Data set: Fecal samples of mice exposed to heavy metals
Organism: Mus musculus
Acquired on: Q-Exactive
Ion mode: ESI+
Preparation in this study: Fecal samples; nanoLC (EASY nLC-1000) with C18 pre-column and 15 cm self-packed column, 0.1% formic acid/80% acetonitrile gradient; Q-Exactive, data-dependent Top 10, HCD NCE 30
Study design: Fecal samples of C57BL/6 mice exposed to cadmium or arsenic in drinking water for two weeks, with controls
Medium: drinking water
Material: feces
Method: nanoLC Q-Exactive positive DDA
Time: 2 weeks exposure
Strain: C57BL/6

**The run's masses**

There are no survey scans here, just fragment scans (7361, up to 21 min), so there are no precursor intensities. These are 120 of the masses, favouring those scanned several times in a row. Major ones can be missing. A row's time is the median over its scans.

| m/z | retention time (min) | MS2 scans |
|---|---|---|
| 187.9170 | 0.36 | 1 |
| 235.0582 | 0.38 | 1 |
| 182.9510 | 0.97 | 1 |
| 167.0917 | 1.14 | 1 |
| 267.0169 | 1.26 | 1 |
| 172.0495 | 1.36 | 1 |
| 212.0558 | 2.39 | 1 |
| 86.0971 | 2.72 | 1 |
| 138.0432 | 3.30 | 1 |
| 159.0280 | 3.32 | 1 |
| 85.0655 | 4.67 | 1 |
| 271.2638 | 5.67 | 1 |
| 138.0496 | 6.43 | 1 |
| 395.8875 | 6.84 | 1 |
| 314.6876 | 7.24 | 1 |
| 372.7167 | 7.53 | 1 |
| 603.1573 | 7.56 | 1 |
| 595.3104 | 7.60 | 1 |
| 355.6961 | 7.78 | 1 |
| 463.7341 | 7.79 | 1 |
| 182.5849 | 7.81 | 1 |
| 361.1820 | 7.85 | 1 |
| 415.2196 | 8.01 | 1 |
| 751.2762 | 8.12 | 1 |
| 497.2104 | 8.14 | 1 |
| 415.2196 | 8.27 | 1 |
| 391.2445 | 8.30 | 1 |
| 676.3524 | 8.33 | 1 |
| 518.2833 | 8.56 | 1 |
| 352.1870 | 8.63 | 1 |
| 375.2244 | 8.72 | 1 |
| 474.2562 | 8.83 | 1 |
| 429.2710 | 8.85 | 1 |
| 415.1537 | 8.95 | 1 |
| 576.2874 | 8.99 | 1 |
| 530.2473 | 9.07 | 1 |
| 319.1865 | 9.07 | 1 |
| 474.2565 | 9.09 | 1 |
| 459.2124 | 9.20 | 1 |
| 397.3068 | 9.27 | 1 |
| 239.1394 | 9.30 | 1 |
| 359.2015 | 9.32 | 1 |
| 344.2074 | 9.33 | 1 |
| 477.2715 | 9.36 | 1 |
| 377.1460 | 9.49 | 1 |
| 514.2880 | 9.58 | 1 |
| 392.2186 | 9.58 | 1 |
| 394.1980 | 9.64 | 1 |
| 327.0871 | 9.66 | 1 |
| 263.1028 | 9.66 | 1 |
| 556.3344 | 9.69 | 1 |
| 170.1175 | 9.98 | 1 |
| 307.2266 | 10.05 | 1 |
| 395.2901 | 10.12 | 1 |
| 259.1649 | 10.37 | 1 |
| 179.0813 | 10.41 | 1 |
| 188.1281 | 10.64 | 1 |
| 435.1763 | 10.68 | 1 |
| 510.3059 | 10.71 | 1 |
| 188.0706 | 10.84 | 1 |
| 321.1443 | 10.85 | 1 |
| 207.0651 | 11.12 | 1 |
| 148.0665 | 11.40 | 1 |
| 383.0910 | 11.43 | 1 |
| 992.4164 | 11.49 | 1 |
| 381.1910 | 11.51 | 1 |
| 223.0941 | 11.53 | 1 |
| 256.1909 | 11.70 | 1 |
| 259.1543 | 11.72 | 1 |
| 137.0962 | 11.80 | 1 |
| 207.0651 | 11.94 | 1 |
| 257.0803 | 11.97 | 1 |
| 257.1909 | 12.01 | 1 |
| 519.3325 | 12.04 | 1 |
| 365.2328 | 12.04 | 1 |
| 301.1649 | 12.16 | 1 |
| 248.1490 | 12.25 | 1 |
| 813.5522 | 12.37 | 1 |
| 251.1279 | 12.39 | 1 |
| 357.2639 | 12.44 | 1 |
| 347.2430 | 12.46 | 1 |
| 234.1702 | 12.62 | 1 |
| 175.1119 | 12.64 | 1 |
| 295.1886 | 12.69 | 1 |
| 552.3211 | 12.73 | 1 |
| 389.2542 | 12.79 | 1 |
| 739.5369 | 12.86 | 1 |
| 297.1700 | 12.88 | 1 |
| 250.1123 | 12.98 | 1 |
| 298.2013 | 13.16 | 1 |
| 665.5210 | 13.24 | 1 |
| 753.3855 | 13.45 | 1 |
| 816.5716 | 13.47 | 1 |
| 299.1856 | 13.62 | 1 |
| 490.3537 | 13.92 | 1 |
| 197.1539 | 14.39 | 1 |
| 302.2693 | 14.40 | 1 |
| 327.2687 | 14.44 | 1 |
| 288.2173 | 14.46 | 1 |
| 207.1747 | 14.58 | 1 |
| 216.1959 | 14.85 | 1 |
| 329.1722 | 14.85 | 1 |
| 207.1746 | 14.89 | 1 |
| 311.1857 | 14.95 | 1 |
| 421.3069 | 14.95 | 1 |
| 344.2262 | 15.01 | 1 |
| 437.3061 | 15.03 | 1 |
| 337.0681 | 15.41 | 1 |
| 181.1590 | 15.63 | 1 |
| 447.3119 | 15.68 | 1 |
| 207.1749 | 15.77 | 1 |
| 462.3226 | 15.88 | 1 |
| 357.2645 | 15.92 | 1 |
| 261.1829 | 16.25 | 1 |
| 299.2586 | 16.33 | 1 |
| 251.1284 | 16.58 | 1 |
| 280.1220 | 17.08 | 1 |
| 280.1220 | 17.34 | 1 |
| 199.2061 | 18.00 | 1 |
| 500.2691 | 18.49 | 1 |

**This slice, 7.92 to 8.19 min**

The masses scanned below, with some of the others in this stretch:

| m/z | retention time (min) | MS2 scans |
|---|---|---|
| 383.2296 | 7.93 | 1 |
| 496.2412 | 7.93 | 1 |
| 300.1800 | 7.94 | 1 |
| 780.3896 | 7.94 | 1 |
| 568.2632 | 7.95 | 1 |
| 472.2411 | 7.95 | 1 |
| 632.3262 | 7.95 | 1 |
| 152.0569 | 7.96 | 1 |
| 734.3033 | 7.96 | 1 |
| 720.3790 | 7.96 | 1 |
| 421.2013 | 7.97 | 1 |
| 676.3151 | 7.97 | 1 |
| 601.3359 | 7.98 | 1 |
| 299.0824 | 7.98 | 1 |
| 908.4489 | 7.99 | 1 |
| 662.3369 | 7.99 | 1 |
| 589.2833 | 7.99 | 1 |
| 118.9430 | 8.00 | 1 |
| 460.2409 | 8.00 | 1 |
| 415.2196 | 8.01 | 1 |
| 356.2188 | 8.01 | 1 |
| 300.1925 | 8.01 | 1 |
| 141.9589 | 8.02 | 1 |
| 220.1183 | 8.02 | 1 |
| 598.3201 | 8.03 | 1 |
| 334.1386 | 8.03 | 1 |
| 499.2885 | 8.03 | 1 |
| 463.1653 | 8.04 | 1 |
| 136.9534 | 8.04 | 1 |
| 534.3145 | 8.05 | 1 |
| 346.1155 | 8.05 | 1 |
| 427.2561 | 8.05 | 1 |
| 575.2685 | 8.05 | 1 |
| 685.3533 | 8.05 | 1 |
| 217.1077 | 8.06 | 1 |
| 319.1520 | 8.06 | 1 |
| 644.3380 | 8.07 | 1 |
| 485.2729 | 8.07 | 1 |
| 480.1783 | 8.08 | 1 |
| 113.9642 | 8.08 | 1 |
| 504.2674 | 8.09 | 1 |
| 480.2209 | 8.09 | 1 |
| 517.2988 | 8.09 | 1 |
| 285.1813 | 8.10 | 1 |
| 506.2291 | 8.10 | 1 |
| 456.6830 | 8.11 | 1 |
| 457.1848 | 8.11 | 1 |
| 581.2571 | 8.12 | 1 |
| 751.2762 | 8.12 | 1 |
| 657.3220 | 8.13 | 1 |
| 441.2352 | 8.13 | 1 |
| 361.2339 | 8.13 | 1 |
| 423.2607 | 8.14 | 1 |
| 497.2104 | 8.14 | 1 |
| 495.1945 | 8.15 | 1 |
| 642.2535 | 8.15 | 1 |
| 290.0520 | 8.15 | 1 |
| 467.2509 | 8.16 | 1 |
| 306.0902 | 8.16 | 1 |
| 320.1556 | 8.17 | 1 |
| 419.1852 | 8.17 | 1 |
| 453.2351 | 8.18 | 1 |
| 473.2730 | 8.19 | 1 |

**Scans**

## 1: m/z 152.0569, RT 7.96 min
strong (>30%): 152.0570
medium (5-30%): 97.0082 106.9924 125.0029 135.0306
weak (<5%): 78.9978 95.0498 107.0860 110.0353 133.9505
The ion is C5H6N5O+. May be an in-source fragment.

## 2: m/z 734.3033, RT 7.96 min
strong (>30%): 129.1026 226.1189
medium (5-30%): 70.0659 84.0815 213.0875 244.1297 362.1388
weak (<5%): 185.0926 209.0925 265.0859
The ion is C29H48N7O13S+. Confidence 0.95. Likely class: Polypeptides.
Peak formulas, by exact mass:
- 70.0659 C4H8N+
- 84.0815 C5H10N+
- 129.1026 C6H13N2O+
- 185.0926 C8H13N2O3+
- 209.0925 C10H13N2O3+
- 213.0875 C9H13N2O4+
- 226.1189 C10H16N3O3+
- 244.1297 C10H18N3O4+

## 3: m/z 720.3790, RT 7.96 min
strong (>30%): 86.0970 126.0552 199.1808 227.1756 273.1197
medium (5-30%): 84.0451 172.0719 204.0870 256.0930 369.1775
Ion C30H54N7O13+, likely [M+H]+ of C30H53N7O13; structure open. Confidence 0.93. Likely class: Polypeptides.
Peak formulas, by exact mass:
- 84.0451 C4H6NO+
- 86.0970 C5H12N+
- 126.0552 C6H8NO2+
- 172.0719 C6H10N3O3+
- 199.1808 C11H23N2O+
- 204.0870 C8H14NO5+
- 227.1756 C12H23N2O2+
- 256.0930 C10H14N3O5+

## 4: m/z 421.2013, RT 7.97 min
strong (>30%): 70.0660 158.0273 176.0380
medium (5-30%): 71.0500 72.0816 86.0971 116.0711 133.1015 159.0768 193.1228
Formula candidates: C19H29N6O3S+, score 0.22. Low-mass fragments fit 159.0768 C6H11N2O3+, 133.1015 C10H13+, 116.0711 C5H10NO2+, 86.0971 C5H12N+, 72.0816 C4H10N+, 71.0500 C4H7O+, 70.0660 C4H8N+.

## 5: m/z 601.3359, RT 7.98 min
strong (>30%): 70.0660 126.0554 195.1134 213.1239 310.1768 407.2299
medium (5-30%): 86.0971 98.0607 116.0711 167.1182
Likely O=C(O)C1CCCN1C(=O)C1CCCN1C(=O)C1CCCN1C(=O)C1CCCN1C(=O)C1CCCN1C(=O)C1CCCN1 or a close isomer (C30H44N6O7, [M+H]+). Confidence 0.72.
Peak formulas, by exact mass:
- 70.0660 C4H8N+
- 86.0971 C5H12N+
- 98.0607 C5H8NO+
- 116.0711 C5H10NO2+
- 126.0554 C6H8NO2+
- 167.1182 C9H15N2O+
- 195.1134 C10H15N2O2+
- 213.1239 C10H17N2O3+
- 310.1768 C15H24N3O4+
- 407.2299 C20H31N4O5+

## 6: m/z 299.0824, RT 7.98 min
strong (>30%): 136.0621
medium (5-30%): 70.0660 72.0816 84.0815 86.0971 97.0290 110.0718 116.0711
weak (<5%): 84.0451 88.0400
Low-mass fragments fit 116.0711 C5H10NO2+, 110.0718 C5H8N3+, 97.0290 C5H5O2+, 86.0971 C5H12N+, 84.0815 C5H10N+, 72.0816 C4H10N+, 70.0660 C4H8N+.

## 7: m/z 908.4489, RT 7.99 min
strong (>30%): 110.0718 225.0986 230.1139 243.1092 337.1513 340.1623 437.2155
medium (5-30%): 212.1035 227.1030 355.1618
Low-mass fragments fit 110.0718 C5H8N3+.

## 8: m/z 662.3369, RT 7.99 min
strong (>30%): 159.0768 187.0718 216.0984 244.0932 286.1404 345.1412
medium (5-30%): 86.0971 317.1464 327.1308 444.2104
Tentative composition C27H48N7O12+. Confidence 0.56.
Peak formulas, by exact mass:
- 86.0971 C5H12N+
- 159.0768 C6H11N2O3+
- 187.0718 C7H11N2O4+
- 216.0984 C8H14N3O4+
- 244.0932 C9H14N3O5+
- 286.1404 C12H20N3O5+

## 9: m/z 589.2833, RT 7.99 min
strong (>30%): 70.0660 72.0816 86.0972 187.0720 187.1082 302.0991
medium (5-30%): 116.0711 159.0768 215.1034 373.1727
Low-mass fragments fit 159.0768 C6H11N2O3+, 116.0711 C5H10NO2+, 86.0972 C5H12N+, 72.0816 C4H10N+, 70.0660 C4H8N+.

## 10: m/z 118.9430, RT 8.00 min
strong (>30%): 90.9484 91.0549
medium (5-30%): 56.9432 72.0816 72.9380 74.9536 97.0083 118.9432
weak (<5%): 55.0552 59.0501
Reads as iron adduct ion (FeCH3O3+). Confidence 0.97.

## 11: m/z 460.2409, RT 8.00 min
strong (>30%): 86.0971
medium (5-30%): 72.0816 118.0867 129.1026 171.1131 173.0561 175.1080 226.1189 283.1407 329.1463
Tentative composition C19H34N5O8+. This spectrum alone may not be enough to confirm it. Confidence 0.69.
Peak formulas, by exact mass:
- 72.0816 C4H10N+
- 86.0971 C5H12N+
- 118.0867 C5H12NO2+
- 129.1026 C6H13N2O+
- 171.1131 C8H15N2O2+
- 173.0561 C6H9N2O4+
- 175.1080 C7H15N2O3+
- 226.1189 C10H16N3O3+
- 329.1463 C13H21N4O6+

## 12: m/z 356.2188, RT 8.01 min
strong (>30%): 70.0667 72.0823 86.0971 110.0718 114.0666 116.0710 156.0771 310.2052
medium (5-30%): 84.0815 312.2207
Low-mass fragments fit 156.0771 C6H10N3O2+, 116.0710 C5H10NO2+, 114.0666 C4H8N3O+, 110.0718 C5H8N3+, 86.0971 C5H12N+, 84.0815 C5H10N+.

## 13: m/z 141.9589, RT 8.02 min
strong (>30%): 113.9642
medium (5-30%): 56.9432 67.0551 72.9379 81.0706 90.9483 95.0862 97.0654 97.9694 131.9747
Reads as iron adduct ion (FeC3H4NO2+). Confidence 0.97.

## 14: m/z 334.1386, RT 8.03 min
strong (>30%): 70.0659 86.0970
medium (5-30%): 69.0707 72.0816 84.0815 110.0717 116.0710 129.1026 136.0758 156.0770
Low-mass fragments fit 156.0770 C6H10N3O2+, 116.0710 C5H10NO2+, 110.0717 C5H8N3+, 86.0970 C5H12N+, 84.0815 C5H10N+, 72.0816 C4H10N+, 70.0659 C4H8N+, 69.0707 C5H9+.

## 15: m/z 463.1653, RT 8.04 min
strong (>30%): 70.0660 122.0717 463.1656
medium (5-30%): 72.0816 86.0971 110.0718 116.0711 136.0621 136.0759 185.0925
Formula candidates: C21H27N4O6S+, score 0.18. Low-mass fragments fit 122.0717 C6H8N3+, 116.0711 C5H10NO2+, 110.0718 C5H8N3+, 86.0971 C5H12N+, 72.0816 C4H10N+, 70.0660 C4H8N+.

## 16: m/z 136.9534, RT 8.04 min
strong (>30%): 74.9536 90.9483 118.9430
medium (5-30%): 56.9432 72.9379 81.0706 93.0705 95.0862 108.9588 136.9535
Likely inorganic or metal-containing ion. Confidence 0.80.

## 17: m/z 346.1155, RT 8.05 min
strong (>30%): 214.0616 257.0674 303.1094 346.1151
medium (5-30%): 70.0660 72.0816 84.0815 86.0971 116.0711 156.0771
Formula candidates: C15H16N5O5+, score 0.24. Mass differences fit HNCO to 303.1094. Low-mass fragments fit 156.0771 C6H10N3O2+, 116.0711 C5H10NO2+, 86.0971 C5H12N+, 84.0815 C5H10N+, 72.0816 C4H10N+, 70.0660 C4H8N+.

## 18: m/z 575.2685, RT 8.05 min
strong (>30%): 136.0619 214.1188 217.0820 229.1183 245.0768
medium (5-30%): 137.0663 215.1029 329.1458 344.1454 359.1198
Tentative composition C23H39N6O11+. Confidence 0.63.
Peak formulas, by exact mass:
- 214.1188 C9H16N3O3+
- 215.1029 C9H15N2O4+
- 217.0820 C8H13N2O5+
- 359.1198 C13H19N4O8+

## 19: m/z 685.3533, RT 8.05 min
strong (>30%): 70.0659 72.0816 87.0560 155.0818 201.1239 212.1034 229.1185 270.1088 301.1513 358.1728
Ion C29H49N8O11+, likely [M+H]+ of C29H48N8O11; structure open. Confidence 0.95. Likely class: Carboxylic acids and derivatives.
Peak formulas, by exact mass:
- 70.0659 C4H8N+
- 72.0816 C4H10N+
- 87.0560 C3H7N2O+
- 155.0818 C7H11N2O2+
- 201.1239 C9H17N2O3+
- 212.1034 C9H14N3O3+
- 229.1185 C10H17N2O4+
- 270.1088 C11H16N3O5+

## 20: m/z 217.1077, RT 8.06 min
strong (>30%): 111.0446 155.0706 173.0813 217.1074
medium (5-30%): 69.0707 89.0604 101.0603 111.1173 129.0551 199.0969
[M+H]+ of C10H16O5; best candidate, uncertain: Lactone G (AA-DEG), O=C1CCCCC(=O)OCCOCCO1. Confidence 0.60.
Peak formulas, by exact mass:
- 69.0707 C5H9+
- 89.0604 C4H9O2+
- 101.0603 C5H9O2+
- 111.0446 C6H7O2+
- 111.1173 C8H15+
- 129.0551 C6H9O3+
- 155.0706 C8H11O3+
- 173.0813 C8H13O4+
- 199.0969 C10H15O4+
- 217.1074 precursor
Possible structures for C10H16O5 [M+H]+ (probability):
- Lactone G (AA-DEG), O=C1CCCCC(=O)OCCOCCO1 60%
- something else 40%

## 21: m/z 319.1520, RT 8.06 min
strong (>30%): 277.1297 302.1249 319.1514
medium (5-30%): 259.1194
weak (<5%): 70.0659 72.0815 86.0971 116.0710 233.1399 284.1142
Tentative composition C14H19N6O3+. Confidence 0.77.
Peak formulas, by exact mass:
- 86.0971 C5H12N+
- 116.0710 C5H10NO2+
- 259.1194 C13H15N4O2+
- 277.1297 C13H17N4O3+
- 284.1142 C14H14N5O2+
- 302.1249 C14H16N5O3+
- 319.1514 precursor

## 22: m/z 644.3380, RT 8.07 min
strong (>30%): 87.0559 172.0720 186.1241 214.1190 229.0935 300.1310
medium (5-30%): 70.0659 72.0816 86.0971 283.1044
Ion C26H46N9O10+, likely [M+H]+ of C26H45N9O10; structure open. Confidence 0.87. Likely class: Carboxylic acids and derivatives.
Peak formulas, by exact mass:
- 70.0659 C4H8N+
- 72.0816 C4H10N+
- 86.0971 C5H12N+
- 87.0559 C3H7N2O+
- 172.0720 C6H10N3O3+
- 186.1241 C8H16N3O2+
- 214.1190 C9H16N3O3+

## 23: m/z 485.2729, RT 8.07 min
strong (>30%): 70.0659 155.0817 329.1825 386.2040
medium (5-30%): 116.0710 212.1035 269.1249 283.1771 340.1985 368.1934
Ion C21H37N6O7+, likely [M+H]+ of C21H36N6O7; structure open. Confidence 0.97. Likely class: Polypeptides.
Peak formulas, by exact mass:
- 70.0659 C4H8N+
- 116.0710 C5H10NO2+
- 155.0817 C7H11N2O2+
- 212.1035 C9H14N3O3+
- 269.1249 C11H17N4O4+
- 329.1825 C14H25N4O5+
- 340.1985 C15H26N5O4+
- 368.1934 C16H26N5O5+
- 386.2040 C16H28N5O6+

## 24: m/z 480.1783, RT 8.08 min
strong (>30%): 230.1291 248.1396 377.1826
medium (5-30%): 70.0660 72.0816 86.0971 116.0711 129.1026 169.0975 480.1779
Low-mass fragments fit 116.0711 C5H10NO2+, 86.0971 C5H12N+, 72.0816 C4H10N+, 70.0660 C4H8N+.

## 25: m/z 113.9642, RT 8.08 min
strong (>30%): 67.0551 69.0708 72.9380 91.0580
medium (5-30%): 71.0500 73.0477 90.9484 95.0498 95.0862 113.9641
Reads as iron adduct ion (FeC2H4NO+). This scan alone may not settle the call. Confidence 0.95.

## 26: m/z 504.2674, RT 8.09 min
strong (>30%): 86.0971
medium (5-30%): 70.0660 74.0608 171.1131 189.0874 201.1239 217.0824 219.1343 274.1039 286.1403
Ion C21H38N5O9+, likely [M+H]+ of C21H37N5O9; structure open. Confidence 0.99. Likely class: Polypeptides.
Peak formulas, by exact mass:
- 70.0660 C4H8N+
- 74.0608 C3H8NO+
- 86.0971 C5H12N+
- 171.1131 C8H15N2O2+
- 189.0874 C7H13N2O4+
- 201.1239 C9H17N2O3+
- 217.0824 C8H13N2O5+
- 219.1343 C9H19N2O4+
- 274.1039 C10H16N3O6+
- 286.1403 C12H20N3O5+

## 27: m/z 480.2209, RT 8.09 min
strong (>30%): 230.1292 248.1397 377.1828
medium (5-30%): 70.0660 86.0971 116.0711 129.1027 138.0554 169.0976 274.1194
Low-mass fragments fit 116.0711 C5H10NO2+, 86.0971 C5H12N+, 70.0660 C4H8N+.

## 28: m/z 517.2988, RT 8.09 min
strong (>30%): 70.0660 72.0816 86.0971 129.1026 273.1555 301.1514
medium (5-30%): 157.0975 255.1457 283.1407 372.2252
Tentative composition C22H41N6O8+. Confidence 0.59.
Peak formulas, by exact mass:
- 70.0660 C4H8N+
- 72.0816 C4H10N+
- 86.0971 C5H12N+
- 129.1026 C6H13N2O+
- 157.0975 C7H13N2O2+
- 301.1514 C12H21N4O5+
- 372.2252 C16H30N5O5+

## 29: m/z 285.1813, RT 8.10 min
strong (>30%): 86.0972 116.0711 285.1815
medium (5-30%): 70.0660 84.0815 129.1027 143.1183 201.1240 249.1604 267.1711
Tentative composition C14H25N2O4+. Confidence 0.82.
Peak formulas, by exact mass:
- 70.0660 C4H8N+
- 84.0815 C5H10N+
- 86.0972 C5H12N+
- 116.0711 C5H10NO2+
- 129.1027 C6H13N2O+
- 143.1183 C7H15N2O+
- 201.1240 C9H17N2O3+
- 249.1604 C14H21N2O2+
- 267.1711 C14H23N2O3+
- 285.1815 precursor

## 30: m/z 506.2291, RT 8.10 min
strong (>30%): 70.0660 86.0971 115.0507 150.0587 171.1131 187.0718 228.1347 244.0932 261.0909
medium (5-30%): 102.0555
Ion C20H36N5O8S+, likely [M+H]+ of C20H35N5O8S; structure open. Confidence 0.99. Likely class: Polypeptides.
Peak formulas, by exact mass:
- 70.0660 C4H8N+
- 86.0971 C5H12N+
- 102.0555 C4H8NO2+
- 115.0507 C4H7N2O2+
- 150.0587 C5H12NO2S+
- 171.1131 C8H15N2O2+
- 187.0718 C7H11N2O4+
- 228.1347 C10H18N3O3+
- 244.0932 C9H14N3O5+

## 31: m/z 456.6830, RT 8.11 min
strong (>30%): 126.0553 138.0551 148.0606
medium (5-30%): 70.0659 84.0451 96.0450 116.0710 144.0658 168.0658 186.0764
Low-mass fragments fit 144.0658 C6H10NO3+, 116.0710 C5H10NO2+, 96.0450 C5H6NO+, 84.0451 C4H6NO+, 70.0659 C4H8N+.

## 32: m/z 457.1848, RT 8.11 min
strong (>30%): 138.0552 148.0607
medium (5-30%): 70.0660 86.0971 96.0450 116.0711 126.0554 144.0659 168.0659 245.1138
Low-mass fragments fit 144.0659 C6H10NO3+, 116.0711 C5H10NO2+, 96.0450 C5H6NO+, 86.0971 C5H12N+, 70.0660 C4H8N+.

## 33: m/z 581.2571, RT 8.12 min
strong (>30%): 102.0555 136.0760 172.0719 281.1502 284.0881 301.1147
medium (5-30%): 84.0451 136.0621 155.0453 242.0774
Tentative composition C25H37N6O10+. Confidence 0.82.
Peak formulas, by exact mass:
- 84.0451 C4H6NO+
- 102.0555 C4H8NO2+
- 136.0621 C5H6N5+
- 136.0760 C8H10NO+
- 155.0453 C6H7N2O3+
- 172.0719 C6H10N3O3+
- 242.0774 C9H12N3O5+
- 281.1502 C14H21N2O4+
- 284.0881 C11H14N3O6+
Possible structures for C25H36N6O10 [M+H]+ (probability):
- CC(C)C(NC(=O)C(Cc1ccc(O)cc1)NC(=O)C(CCC(=O)O)NC(=O)CN)C(=O)NC(CC(N)=O)C(=O)O 7%
- CC(C)C(NC(=O)C(Cc1ccc(O)cc1)NC(=O)C(CC(N)=O)NC(=O)CNC(=O)C(N)CCC(=O)O)C(=O)O (in silico) 5%
- CCCC(NC(=O)C(CC(N)=O)NC(=O)CNC(=O)C(N)CCC(=O)O)C(=O)NC(Cc1ccc(O)cc1)C(=O)O (in silico) 5%
- something else 83%

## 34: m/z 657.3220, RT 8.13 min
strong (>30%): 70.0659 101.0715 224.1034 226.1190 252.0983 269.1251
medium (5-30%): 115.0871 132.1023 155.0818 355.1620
Ion C27H45N8O11+, likely [M+H]+ of C27H44N8O11; structure open. Confidence 0.92. Likely class: Polypeptides.
Peak formulas, by exact mass:
- 70.0659 C4H8N+
- 101.0715 C4H9N2O+
- 115.0871 C5H11N2O+
- 132.1023 C6H14NO2+
- 155.0818 C7H11N2O2+
- 224.1034 C10H14N3O3+
- 226.1190 C10H16N3O3+
- 252.0983 C11H14N3O4+

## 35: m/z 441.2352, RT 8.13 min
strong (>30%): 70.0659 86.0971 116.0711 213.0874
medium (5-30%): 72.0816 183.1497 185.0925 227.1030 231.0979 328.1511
Ion C20H33N4O7+, likely [M+H]+ of C20H32N4O7; structure open. Confidence 0.98.
Peak formulas, by exact mass:
- 70.0659 C4H8N+
- 72.0816 C4H10N+
- 86.0971 C5H12N+
- 116.0711 C5H10NO2+
- 183.1497 C10H19N2O+
- 185.0925 C8H13N2O3+
- 213.0874 C9H13N2O4+
- 227.1030 C10H15N2O4+
- 231.0979 C9H15N2O5+
- 328.1511 C14H22N3O6+

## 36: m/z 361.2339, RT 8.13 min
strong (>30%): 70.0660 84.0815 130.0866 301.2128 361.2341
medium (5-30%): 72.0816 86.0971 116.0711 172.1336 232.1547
Ion C17H33N2O6+, likely [M+H]+ of C17H32N2O6; structure open. Confidence 0.77.
Peak formulas, by exact mass:
- 70.0660 C4H8N+
- 72.0816 C4H10N+
- 84.0815 C5H10N+
- 86.0971 C5H12N+
- 116.0711 C5H10NO2+
- 130.0866 C6H12NO2+
- 172.1336 C9H18NO2+
- 232.1547 C11H22NO4+
- 301.2128 C15H29N2O4+
- 361.2341 precursor

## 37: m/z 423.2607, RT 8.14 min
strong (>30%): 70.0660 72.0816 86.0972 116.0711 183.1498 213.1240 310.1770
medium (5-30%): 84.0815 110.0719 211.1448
Ion C21H35N4O5+, likely [M+H]+ of C21H34N4O5; structure open. Confidence 0.96. Likely class: Polypeptides.
Peak formulas, by exact mass:
- 70.0660 C4H8N+
- 72.0816 C4H10N+
- 84.0815 C5H10N+
- 86.0972 C5H12N+
- 110.0719 C5H8N3+
- 116.0711 C5H10NO2+
- 183.1498 C10H19N2O+
- 211.1448 C11H19N2O2+
- 213.1240 C10H17N2O3+
- 310.1770 C15H24N3O4+
Possible structures for C21H34N4O5 [M+H]+ (probability):
- CC(C)CC(N)C(=O)N1CCCC1C(=O)N1CCCC1C(=O)N1CCCC1C(=O)O (in silico) 12%
- CCC(C)C(N)C(=O)N1CCCC1C(=O)N1CCCC1C(=O)N1CCCC1C(=O)O (in silico) 9%
- something else 79%

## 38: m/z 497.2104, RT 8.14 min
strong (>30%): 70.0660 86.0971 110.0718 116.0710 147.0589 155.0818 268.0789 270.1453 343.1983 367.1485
Low-mass fragments fit 116.0710 C5H10NO2+, 110.0718 C5H8N3+, 86.0971 C5H12N+, 70.0660 C4H8N+.

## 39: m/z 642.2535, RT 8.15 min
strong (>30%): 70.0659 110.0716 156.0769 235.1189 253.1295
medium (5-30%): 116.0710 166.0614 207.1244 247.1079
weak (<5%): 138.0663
The ion is C29H36N7O10+. Confidence 0.98. Likely class: Polypeptides.
Peak formulas, by exact mass:
- 70.0659 C4H8N+
- 110.0716 C5H8N3+
- 116.0710 C5H10NO2+
- 138.0663 C6H8N3O+
- 156.0769 C6H10N3O2+
- 166.0614 C7H8N3O2+
- 247.1079 C13H15N2O3+

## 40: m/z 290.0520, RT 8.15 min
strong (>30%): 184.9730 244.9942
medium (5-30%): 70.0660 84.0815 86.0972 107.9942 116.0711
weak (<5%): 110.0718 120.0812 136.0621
Formula candidates: C11H16NO4S2+, score 0.17. Mass differences fit C2H7N to 244.9942. Low-mass fragments fit 116.0711 C5H10NO2+, 86.0972 C5H12N+, 84.0815 C5H10N+, 70.0660 C4H8N+.

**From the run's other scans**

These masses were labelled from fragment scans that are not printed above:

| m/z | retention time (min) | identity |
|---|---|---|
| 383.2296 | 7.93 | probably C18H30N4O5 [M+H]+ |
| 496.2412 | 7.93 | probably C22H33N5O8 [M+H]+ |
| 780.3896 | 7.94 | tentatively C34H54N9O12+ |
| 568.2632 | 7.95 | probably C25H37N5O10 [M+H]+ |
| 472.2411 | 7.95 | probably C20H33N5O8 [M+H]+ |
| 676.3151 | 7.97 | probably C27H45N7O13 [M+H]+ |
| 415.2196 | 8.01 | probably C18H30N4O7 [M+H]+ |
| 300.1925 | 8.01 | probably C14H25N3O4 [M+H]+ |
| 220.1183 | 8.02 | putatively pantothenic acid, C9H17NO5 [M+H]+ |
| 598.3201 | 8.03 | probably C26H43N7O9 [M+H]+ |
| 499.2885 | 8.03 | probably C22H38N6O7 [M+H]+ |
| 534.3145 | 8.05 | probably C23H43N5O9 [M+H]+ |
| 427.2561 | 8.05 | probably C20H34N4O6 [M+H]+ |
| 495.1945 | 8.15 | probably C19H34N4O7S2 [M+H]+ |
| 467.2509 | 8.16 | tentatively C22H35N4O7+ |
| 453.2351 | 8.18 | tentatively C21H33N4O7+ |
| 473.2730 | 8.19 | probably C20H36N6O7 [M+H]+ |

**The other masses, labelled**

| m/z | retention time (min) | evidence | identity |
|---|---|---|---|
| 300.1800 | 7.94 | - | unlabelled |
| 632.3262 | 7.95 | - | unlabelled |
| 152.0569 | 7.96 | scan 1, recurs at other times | probably C5H6N5O+ (perhaps background, or a peak's tail) |
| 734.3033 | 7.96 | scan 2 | C29H48N7O13S+ |
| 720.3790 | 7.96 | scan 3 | probably C30H53N7O13 [M+H]+ |
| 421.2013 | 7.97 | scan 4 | unlabelled |
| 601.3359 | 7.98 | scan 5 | likely O=C(O)C1CCCN1C(=O)C1CCCN1C(=O)C1CCCN1C(=O)C1CCCN1C(=O)C1CCCN1C(=O)C1CCCN1 or an isomer, C30H44N6O7 [M+H]+, usually a lab contaminant |
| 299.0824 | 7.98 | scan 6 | unlabelled |
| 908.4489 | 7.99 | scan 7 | unlabelled |
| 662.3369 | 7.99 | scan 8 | tentatively C27H48N7O12+ |
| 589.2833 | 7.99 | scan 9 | unlabelled |
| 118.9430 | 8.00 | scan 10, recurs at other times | probably an iron adduct ion (perhaps background, or a peak's tail) |
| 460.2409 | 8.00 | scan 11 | tentatively C19H34N5O8+ |
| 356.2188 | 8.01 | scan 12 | unlabelled |
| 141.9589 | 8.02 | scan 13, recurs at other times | probably an iron adduct ion (perhaps background, or a peak's tail) |
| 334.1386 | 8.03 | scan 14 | unlabelled |
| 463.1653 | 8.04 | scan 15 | unlabelled |
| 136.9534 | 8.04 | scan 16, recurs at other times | probably an inorganic or metal-containing ion (perhaps background, or a peak's tail) |
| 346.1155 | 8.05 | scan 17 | unlabelled |
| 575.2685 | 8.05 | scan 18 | tentatively C23H39N6O11+ |
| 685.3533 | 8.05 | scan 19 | probably C29H48N8O11 [M+H]+ |
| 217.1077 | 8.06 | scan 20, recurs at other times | tentatively Lactone G (AA-DEG), C10H16O5 [M+H]+, usually a lab contaminant (perhaps background, or a peak's tail) |
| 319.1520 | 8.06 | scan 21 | tentatively C14H19N6O3+ |
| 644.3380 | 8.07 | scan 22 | probably C26H45N9O10 [M+H]+ |
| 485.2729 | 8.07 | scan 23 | probably C21H36N6O7 [M+H]+ |
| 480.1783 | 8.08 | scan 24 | unlabelled |
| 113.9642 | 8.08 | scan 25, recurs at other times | probably an iron adduct ion (perhaps background, or a peak's tail) |
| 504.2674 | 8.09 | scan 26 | probably C21H37N5O9 [M+H]+ |
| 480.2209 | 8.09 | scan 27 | unlabelled |
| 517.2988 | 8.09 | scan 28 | tentatively C22H41N6O8+ |
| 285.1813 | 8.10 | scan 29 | tentatively C14H25N2O4+ |
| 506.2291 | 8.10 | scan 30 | probably C20H35N5O8S [M+H]+ |
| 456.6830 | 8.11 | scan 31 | unlabelled |
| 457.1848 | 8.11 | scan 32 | unlabelled |
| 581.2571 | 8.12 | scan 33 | tentatively C25H37N6O10+ |
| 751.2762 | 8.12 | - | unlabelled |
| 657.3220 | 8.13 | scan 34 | probably C27H44N8O11 [M+H]+ |
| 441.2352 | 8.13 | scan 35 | probably C20H32N4O7 [M+H]+ |
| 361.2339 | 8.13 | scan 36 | probably C17H32N2O6 [M+H]+ |
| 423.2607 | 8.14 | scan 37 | probably C21H34N4O5 [M+H]+ |
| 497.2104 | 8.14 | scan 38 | unlabelled |
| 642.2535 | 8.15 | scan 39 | C29H36N7O10+ |
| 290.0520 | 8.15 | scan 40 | unlabelled |
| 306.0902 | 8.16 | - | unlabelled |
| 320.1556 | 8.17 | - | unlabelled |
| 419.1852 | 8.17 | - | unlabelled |